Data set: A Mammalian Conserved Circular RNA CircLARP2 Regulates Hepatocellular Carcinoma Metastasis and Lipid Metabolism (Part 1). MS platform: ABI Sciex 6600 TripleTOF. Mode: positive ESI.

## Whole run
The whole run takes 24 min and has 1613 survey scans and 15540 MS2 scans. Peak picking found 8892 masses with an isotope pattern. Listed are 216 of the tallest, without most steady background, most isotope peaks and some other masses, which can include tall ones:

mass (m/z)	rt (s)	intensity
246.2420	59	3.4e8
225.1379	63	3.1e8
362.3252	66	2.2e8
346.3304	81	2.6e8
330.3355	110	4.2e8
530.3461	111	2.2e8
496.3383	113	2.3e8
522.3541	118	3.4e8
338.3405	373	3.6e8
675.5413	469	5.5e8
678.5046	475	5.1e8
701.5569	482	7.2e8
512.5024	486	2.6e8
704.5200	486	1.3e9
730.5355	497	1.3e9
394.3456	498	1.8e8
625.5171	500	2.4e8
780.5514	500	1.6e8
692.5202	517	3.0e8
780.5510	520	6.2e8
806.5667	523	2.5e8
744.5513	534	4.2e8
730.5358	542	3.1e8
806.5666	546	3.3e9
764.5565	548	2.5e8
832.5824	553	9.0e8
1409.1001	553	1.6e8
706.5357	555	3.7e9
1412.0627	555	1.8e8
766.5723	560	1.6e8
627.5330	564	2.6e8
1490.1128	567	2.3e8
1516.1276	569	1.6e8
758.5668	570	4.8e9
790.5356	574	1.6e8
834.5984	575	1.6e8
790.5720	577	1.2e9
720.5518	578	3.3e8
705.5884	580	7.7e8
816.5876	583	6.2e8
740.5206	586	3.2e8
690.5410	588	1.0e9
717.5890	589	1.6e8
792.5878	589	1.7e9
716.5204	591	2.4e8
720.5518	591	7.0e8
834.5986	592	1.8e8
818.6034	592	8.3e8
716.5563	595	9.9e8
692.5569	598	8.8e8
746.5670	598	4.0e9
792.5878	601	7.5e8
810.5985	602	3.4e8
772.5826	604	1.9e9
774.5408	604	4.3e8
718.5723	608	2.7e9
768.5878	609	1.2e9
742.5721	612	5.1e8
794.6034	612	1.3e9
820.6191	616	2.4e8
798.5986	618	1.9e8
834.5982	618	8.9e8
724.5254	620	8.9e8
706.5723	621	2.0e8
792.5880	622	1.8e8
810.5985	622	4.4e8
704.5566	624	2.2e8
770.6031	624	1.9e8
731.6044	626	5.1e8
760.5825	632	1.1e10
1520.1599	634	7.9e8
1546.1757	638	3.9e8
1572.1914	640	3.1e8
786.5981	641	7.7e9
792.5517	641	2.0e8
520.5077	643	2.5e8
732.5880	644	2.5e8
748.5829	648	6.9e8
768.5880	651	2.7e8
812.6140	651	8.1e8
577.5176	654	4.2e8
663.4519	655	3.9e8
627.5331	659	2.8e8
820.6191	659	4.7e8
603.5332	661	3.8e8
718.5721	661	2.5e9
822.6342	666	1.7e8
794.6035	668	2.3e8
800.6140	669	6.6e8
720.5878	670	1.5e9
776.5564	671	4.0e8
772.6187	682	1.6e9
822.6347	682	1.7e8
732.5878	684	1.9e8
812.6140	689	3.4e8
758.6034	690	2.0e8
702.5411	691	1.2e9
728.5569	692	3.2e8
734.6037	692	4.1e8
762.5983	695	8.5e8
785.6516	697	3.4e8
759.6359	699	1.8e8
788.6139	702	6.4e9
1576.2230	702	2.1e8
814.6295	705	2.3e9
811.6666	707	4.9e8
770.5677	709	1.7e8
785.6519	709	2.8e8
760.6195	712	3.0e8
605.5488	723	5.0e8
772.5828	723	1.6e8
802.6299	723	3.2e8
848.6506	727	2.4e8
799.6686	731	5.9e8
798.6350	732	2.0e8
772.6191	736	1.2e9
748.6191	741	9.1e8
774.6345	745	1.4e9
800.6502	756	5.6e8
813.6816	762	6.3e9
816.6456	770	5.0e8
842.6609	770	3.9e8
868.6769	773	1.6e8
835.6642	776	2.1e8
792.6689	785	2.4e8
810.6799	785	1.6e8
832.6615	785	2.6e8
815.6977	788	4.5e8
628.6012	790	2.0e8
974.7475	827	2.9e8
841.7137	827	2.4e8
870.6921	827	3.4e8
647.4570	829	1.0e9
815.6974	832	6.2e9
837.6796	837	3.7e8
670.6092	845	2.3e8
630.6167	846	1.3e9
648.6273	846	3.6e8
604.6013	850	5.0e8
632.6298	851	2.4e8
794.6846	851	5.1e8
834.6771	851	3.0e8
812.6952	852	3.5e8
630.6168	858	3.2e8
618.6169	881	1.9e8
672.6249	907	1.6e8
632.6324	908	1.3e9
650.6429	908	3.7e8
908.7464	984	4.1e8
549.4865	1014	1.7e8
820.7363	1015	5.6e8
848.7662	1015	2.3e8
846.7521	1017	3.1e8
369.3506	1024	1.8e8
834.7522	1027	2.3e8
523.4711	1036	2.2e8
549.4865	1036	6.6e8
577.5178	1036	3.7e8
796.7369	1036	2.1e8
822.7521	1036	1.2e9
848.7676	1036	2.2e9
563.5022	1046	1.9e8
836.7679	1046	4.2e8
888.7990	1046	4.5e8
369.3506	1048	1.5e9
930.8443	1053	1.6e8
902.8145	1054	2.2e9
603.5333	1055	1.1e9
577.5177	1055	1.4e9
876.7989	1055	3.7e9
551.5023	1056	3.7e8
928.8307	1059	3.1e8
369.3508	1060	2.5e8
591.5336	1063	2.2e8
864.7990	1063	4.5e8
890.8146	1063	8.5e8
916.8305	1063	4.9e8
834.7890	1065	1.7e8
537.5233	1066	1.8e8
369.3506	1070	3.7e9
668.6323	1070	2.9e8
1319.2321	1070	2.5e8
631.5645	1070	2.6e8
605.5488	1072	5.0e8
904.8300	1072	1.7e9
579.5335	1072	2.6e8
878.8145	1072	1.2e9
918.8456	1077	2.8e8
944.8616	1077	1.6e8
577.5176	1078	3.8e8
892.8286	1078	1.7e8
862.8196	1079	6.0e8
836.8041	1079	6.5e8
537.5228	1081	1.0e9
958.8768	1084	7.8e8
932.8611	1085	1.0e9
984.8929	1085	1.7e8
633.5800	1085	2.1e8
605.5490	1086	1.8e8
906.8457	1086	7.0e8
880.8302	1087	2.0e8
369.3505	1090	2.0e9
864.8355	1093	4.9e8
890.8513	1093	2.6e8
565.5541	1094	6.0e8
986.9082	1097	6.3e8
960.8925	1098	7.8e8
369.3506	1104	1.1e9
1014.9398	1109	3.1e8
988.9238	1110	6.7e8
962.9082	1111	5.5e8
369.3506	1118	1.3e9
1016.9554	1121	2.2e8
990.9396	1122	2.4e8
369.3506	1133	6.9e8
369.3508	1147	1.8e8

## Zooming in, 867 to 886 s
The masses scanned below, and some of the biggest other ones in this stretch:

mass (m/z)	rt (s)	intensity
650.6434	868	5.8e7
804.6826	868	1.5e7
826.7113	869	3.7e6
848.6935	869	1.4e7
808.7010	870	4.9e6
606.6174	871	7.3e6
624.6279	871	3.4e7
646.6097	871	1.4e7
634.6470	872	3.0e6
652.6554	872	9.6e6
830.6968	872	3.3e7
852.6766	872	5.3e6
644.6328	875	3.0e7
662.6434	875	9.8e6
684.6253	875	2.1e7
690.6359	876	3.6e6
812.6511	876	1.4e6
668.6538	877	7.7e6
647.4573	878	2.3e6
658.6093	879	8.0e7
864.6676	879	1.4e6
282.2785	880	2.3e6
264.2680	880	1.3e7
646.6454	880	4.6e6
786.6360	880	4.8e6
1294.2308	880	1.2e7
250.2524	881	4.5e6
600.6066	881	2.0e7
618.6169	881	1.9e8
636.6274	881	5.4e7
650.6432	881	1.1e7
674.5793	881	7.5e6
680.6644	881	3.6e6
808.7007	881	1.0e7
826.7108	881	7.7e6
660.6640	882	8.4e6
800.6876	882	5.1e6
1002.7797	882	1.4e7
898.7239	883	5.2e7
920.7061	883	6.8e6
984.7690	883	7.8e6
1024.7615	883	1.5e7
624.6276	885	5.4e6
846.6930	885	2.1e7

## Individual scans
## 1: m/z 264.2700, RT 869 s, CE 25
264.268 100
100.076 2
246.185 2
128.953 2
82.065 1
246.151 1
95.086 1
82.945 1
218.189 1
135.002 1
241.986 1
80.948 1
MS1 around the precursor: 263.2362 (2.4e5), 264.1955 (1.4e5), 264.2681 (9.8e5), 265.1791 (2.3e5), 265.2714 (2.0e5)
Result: Fragments with one fitting formula: 95.086 C7H11+, 82.065 C5H8N+. Formula: undetermined. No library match.

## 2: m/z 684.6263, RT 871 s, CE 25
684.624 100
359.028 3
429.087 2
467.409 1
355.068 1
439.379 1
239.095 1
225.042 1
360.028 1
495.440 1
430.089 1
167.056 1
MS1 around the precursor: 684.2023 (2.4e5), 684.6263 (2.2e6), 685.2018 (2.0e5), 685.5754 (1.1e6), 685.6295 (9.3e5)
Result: Composition C43H83NNaO3+; not identified further. Another ion of the same compound would help confirm this.

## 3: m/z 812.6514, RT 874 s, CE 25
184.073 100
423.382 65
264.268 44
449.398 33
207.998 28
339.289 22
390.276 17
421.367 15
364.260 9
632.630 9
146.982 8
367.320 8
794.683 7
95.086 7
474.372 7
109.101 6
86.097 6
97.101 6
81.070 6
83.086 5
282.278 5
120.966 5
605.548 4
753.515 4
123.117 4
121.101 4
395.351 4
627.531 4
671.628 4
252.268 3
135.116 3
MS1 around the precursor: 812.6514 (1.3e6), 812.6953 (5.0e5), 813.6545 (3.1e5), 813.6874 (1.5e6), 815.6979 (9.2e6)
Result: Ion C47H91NO7P+, likely [M+H]+ of C47H90NO7P; structure open. Estimated probability 0.92. Likely class: Glycerophospholipids.
Peaks: 474.372 C26H53NO4P+ | 449.398 C29H53O3+ | 421.367 C27H49O3+ | 390.276 C20H41NO4P+ | 367.320 C23H43O3+ | 364.260 C18H39NO4P+ | 339.289 C21H39O3+ | 282.278 C18H36NO+ | 264.268 C18H34N+ | 184.073 C5H15NO4P+ | 109.101 C8H13+ | 97.101 C7H13+ | 95.086 C7H11+ | 86.097 C5H12N+ | 83.086 C6H11+ | 81.070 C6H9+

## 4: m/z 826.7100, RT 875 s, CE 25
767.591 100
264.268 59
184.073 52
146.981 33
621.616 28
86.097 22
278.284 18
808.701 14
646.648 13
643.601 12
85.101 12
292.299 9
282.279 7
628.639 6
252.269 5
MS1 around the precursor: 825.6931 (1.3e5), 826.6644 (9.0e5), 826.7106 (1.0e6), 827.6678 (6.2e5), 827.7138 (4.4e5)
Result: HexCer 18:1;O2/25:0, C49H95NO8, [M+H]+; hexosylceramide by its class-specific fragments. Double-bond positions are not determined.
Peaks: 808.701 C49H94NO7+ | 646.648 C43H84NO2+ | 628.639 C43H82NO+ | 292.299 C20H38N+ | 282.279 C18H36NO+ | 278.284 C19H36N+ | 264.268 C18H34N+ | 252.269 C17H34N+ | 85.101 C6H13+

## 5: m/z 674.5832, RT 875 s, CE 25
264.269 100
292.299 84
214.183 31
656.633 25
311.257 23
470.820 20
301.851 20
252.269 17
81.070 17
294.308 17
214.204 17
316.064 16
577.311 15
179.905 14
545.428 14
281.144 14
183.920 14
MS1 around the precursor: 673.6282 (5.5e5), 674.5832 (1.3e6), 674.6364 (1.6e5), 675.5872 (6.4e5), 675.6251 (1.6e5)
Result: Composition C41H81KNO3+; not identified further. Another ion of the same compound would help confirm this.

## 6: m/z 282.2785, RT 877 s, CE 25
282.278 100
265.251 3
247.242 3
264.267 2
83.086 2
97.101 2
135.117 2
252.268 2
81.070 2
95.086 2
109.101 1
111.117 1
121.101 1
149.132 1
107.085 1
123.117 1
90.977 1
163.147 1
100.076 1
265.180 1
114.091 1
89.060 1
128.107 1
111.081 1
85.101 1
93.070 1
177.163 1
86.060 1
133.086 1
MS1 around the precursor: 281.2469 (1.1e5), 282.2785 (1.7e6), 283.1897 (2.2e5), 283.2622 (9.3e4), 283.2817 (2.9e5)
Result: Composition C18H36NO+; not identified further. Possibly formed in the source. Estimated probability 1.00.
Peaks: 282.278 precursor | 252.268 C17H34N+ | 247.242 C18H31+ | 149.132 C11H17+ | 135.117 C10H15+ | 128.107 C7H14NO+ | 123.117 C9H15+ | 121.101 C9H13+ | 114.091 C6H12NO+ | 111.117 C8H15+ | 111.081 C7H11O+ | 109.101 C8H13+ | 107.085 C8H11+ | 100.076 C5H10NO+ | 97.101 C7H13+ | 95.086 C7H11+ | 93.070 C7H9+ | 86.060 C4H8NO+ | 85.101 C6H13+ | 83.086 C6H11+ | 81.070 C6H9+

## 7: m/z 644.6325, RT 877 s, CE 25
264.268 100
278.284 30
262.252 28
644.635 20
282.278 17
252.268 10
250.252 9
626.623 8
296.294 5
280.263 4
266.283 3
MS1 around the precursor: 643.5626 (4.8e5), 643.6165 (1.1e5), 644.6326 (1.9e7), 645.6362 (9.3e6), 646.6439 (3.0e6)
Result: Composition C43H82NO2+; not identified further. Estimated probability 0.99. Likely class: Sphingolipids.
Peaks: 644.635 precursor | 626.623 C43H80NO+ | 280.263 C18H34NO+ | 278.284 C19H36N+ | 264.268 C18H34N+ | 262.252 C18H32N+ | 252.268 C17H34N+ | 250.252 C17H32N+

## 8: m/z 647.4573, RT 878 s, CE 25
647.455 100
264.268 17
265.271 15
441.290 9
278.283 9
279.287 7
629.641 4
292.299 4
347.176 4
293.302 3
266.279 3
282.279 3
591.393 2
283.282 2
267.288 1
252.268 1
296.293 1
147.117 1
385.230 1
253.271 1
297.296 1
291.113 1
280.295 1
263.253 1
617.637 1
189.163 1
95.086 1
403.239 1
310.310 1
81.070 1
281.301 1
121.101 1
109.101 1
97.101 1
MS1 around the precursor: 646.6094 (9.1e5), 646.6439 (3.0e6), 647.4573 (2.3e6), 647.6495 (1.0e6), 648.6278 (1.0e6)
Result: Tentative composition C42H64O3P+. This spectrum alone may not be enough to confirm it.

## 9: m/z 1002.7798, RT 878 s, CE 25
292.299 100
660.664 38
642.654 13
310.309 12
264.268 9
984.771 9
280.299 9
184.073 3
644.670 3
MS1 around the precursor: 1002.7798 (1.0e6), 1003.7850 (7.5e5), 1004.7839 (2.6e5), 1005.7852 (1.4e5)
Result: Tentatively the lipid Hex2Cer 44:1;O2 (C56H107NO13, [M+H]+). Estimated probability 0.60.
Peaks: 984.771 C56H106NO12+ | 660.664 C44H86NO2+ | 642.654 C44H84NO+ | 292.299 C20H38N+ | 280.299 C19H38N+ | 264.268 C18H34N+

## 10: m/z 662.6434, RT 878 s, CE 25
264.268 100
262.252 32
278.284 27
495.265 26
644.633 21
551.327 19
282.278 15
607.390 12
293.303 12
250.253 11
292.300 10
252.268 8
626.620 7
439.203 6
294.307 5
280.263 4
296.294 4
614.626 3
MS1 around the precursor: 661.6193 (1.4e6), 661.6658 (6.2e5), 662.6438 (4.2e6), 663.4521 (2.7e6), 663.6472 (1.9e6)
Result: Lipid: Cer 43:2;O2 (C43H83NO3, [M+H]+). Sum composition; the individual chains are not resolved.
Peaks: 644.633 C43H82NO2+ | 292.300 C20H38N+ | 282.278 C18H36NO+ | 280.263 C18H34NO+ | 278.284 C19H36N+ | 264.268 C18H34N+ | 262.252 C18H32N+ | 252.268 C17H34N+ | 250.253 C17H32N+

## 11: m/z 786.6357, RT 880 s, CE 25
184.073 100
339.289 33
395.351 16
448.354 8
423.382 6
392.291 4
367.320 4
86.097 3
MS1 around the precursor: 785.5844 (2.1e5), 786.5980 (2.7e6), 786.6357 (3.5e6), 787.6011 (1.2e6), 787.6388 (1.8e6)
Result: Composition C45H89NO7P+; not identified further. Estimated probability 0.95. Likely class: Glycerophospholipids.
Peaks: 448.354 C24H51NO4P+ | 395.351 C25H47O3+ | 392.291 C20H43NO4P+ | 367.320 C23H43O3+ | 339.289 C21H39O3+ | 184.073 C5H15NO4P+

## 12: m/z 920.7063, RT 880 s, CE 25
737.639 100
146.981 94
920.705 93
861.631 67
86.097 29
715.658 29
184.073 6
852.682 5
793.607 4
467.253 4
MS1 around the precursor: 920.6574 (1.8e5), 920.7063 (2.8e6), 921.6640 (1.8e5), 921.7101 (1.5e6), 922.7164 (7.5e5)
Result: Tentative composition C52H100NNaO8P+.

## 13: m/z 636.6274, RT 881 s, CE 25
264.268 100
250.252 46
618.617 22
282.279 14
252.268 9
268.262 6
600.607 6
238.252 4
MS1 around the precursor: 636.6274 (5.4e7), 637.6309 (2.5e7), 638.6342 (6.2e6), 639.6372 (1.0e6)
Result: Fragments are those of a ceramide. Mass fits Cer 41:1;O2, C41H81NO3, as [M+H]+. Sum composition; the individual chains are not resolved.
Peaks: 618.617 C41H80NO2+ | 600.607 C41H78NO+ | 282.279 C18H36NO+ | 264.268 C18H34N+ | 252.268 C17H34N+ | 250.252 C17H32N+ | 238.252 C16H32N+

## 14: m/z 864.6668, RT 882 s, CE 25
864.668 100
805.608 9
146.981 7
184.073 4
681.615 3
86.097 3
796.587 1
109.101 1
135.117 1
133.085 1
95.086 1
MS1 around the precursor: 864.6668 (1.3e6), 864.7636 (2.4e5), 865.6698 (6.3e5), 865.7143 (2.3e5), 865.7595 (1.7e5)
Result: Comes out with scan 4, and together they fit one molecule, C49H95NO8, as [M+H]+ there and [M+K]+ here. From this scan alone: Fragments with one fitting formula: 135.117 C10H15+, 109.101 C8H13+, 95.086 C7H11+, 86.097 C5H12N+. Formula: undetermined. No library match.

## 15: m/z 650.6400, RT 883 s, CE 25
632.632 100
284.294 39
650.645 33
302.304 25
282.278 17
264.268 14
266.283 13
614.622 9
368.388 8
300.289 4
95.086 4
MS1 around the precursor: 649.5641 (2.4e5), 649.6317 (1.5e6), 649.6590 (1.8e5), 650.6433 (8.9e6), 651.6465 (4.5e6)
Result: Composition C42H84NO3+; not identified further.

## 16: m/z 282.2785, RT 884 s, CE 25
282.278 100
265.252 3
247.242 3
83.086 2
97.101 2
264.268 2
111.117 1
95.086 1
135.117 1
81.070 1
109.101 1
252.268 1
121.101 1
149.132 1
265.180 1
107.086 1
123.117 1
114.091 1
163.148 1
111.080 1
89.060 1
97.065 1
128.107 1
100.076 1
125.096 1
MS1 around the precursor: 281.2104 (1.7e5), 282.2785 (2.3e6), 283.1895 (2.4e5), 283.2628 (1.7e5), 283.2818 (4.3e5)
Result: Composition C18H36NO+; not identified further. Possibly formed in the source. Estimated probability 0.99.
Peaks: 282.278 precursor | 264.268 C18H34N+ | 252.268 C17H34N+ | 247.242 C18H31+ | 149.132 C11H17+ | 135.117 C10H15+ | 128.107 C7H14NO+ | 125.096 C8H13O+ | 123.117 C9H15+ | 121.101 C9H13+ | 114.091 C6H12NO+ | 111.117 C8H15+ | 111.080 C7H11O+ | 109.101 C8H13+ | 107.086 C8H11+ | 100.076 C5H10NO+ | 97.101 C7H13+ | 97.065 C6H9O+ | 95.086 C7H11+ | 83.086 C6H11+ | 81.070 C6H9+

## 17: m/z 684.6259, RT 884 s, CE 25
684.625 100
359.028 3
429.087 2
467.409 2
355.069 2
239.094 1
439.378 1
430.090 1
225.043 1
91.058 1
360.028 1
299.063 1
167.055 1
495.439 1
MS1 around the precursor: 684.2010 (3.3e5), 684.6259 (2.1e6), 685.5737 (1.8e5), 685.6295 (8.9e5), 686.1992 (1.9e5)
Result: Appears at about the same time as scan 10, and together they fit one molecule, C43H83NO3, as [M+H]+ there and [M+Na]+ here. Without that clue: Likely siloxane background ion. Estimated probability 0.95.

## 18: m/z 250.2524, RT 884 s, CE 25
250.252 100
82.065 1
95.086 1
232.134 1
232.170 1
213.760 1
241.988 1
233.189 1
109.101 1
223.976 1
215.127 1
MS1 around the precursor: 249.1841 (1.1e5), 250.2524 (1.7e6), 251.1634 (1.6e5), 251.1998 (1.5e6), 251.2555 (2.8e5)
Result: Comes out with scan 13, whose fragments include this mass, so it may be a piece broken off in the ion source. Going by this scan only: Tentative composition C17H32N+. Possibly formed in the source.

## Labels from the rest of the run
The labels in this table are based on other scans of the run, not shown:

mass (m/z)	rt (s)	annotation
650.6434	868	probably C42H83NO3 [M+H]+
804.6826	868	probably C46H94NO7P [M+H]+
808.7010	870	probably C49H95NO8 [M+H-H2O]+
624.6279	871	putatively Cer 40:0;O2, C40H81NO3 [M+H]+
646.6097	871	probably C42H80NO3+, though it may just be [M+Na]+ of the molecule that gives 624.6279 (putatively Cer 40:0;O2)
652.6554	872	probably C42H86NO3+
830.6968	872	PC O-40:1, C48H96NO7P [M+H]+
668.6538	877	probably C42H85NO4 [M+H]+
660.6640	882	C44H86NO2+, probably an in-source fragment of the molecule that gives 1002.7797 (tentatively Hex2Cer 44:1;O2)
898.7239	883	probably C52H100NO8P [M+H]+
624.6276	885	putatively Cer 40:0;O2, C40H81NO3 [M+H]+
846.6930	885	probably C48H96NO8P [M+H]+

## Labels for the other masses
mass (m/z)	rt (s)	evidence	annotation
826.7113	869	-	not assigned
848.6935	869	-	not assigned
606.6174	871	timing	probably [M+H-H2O]+ of the molecule that gives 624.6279 (putatively Cer 40:0;O2)
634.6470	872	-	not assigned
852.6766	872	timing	probably [M+Na]+ of the molecule that gives 830.6968 (PC O-40:1)
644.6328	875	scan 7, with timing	probably [M+H-H2O]+ of the molecule that gives 662.6434 (Cer 43:2;O2)
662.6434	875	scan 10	Cer 43:2;O2, C43H83NO3 [M+H]+
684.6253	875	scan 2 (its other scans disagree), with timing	probably [M+Na]+ of the molecule that gives 662.6434 (Cer 43:2;O2)
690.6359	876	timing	probably [M+Na]+ of the molecule that gives 668.6538 (C42H85NO4)
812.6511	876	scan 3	probably C47H90NO7P [M+H]+
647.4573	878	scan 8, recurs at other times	tentatively C42H64O3P+ (perhaps background, or a peak's tail)
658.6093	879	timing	probably [M+Na]+ of the molecule that gives 636.6274 (Cer 41:1;O2)
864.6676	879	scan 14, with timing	probably [M+K]+ of the molecule that gives 826.7108 (HexCer 18:1;O2/25:0)
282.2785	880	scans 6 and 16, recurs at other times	C18H36NO+ (perhaps background, or a peak's tail)
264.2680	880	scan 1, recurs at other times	not assigned (perhaps background, or a peak's tail)
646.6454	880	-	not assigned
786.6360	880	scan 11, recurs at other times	C45H89NO7P+ (perhaps background, or a peak's tail)
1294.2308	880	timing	probably [2M+Na]+ of the molecule that gives 636.6274 (Cer 41:1;O2)
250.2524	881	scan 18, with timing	C17H32N+, probably an in-source fragment of the molecule that gives 636.6274 (Cer 41:1;O2)
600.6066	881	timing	probably [M+H-2H2O]+ of the molecule that gives 636.6274 (Cer 41:1;O2)
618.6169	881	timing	probably [M+H-H2O]+ of the molecule that gives 636.6274 (Cer 41:1;O2)
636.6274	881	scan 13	Cer 41:1;O2, C41H81NO3 [M+H]+
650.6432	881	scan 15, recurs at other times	probably C42H84NO3+ (perhaps background, or a peak's tail)
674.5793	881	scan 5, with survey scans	probably an isotope peak of 673.5731, and not the ion that its scan alone suggests
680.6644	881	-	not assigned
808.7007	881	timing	probably [M+H-H2O]+ of the molecule that gives 826.7108 (HexCer 18:1;O2/25:0)
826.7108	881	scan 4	HexCer 18:1;O2/25:0, C49H95NO8 [M+H]+
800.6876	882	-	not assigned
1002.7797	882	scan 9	tentatively Hex2Cer 44:1;O2, C56H107NO13 [M+H]+
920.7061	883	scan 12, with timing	probably [M+Na]+ of the molecule that gives 898.7239 (C52H100NO8P)
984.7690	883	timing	probably [M+H-H2O]+ of the molecule that gives 1002.7797 (tentatively Hex2Cer 44:1;O2)
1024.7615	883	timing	probably [M+Na]+ of the molecule that gives 1002.7797 (tentatively Hex2Cer 44:1;O2)

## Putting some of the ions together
- At 871 s, 2 masses probably come from one molecule, putatively Cer 40:0;O2 (C40H81NO3): 624.6279 [M+H]+ and 606.6174 [M+H-H2O]+.
- At 872 s, 2 masses probably come from one molecule, PC O-40:1 (C48H96NO7P): 830.6968 [M+H]+ and 852.6766 [M+Na]+.
- At 875 s, 3 masses probably come from one molecule, Cer 43:2;O2 (C43H83NO3): 662.6434 [M+H]+, 684.6253 [M+Na]+ and 644.6328 [M+H-H2O]+.
- At 877 s, 2 masses probably come from one molecule, C42H85NO4: 668.6538 [M+H]+ and 690.6359 [M+Na]+.
- At 881 s, 6 masses probably come from one molecule, Cer 41:1;O2 (C41H81NO3): 636.6274 [M+H]+, 658.6093 [M+Na]+, 618.6169 [M+H-H2O]+, 600.6066 [M+H-2H2O]+, 1294.2308 [2M+Na]+ and 250.2524 fragment.
- At 881 s, 3 masses probably come from one molecule, HexCer 18:1;O2/25:0 (C49H95NO8): 826.7108 [M+H]+, 864.6676 [M+K]+ and 808.7007 [M+H-H2O]+.
- At 882 s, 4 masses probably come from one molecule, tentatively Hex2Cer 44:1;O2 (C56H107NO13): 1002.7797 [M+H]+, 1024.7615 [M+Na]+, 984.7690 [M+H-H2O]+ and 660.6640 fragment.
- At 883 s, 2 masses probably come from one molecule, C52H100NO8P: 898.7239 [M+H]+ and 920.7061 [M+Na]+.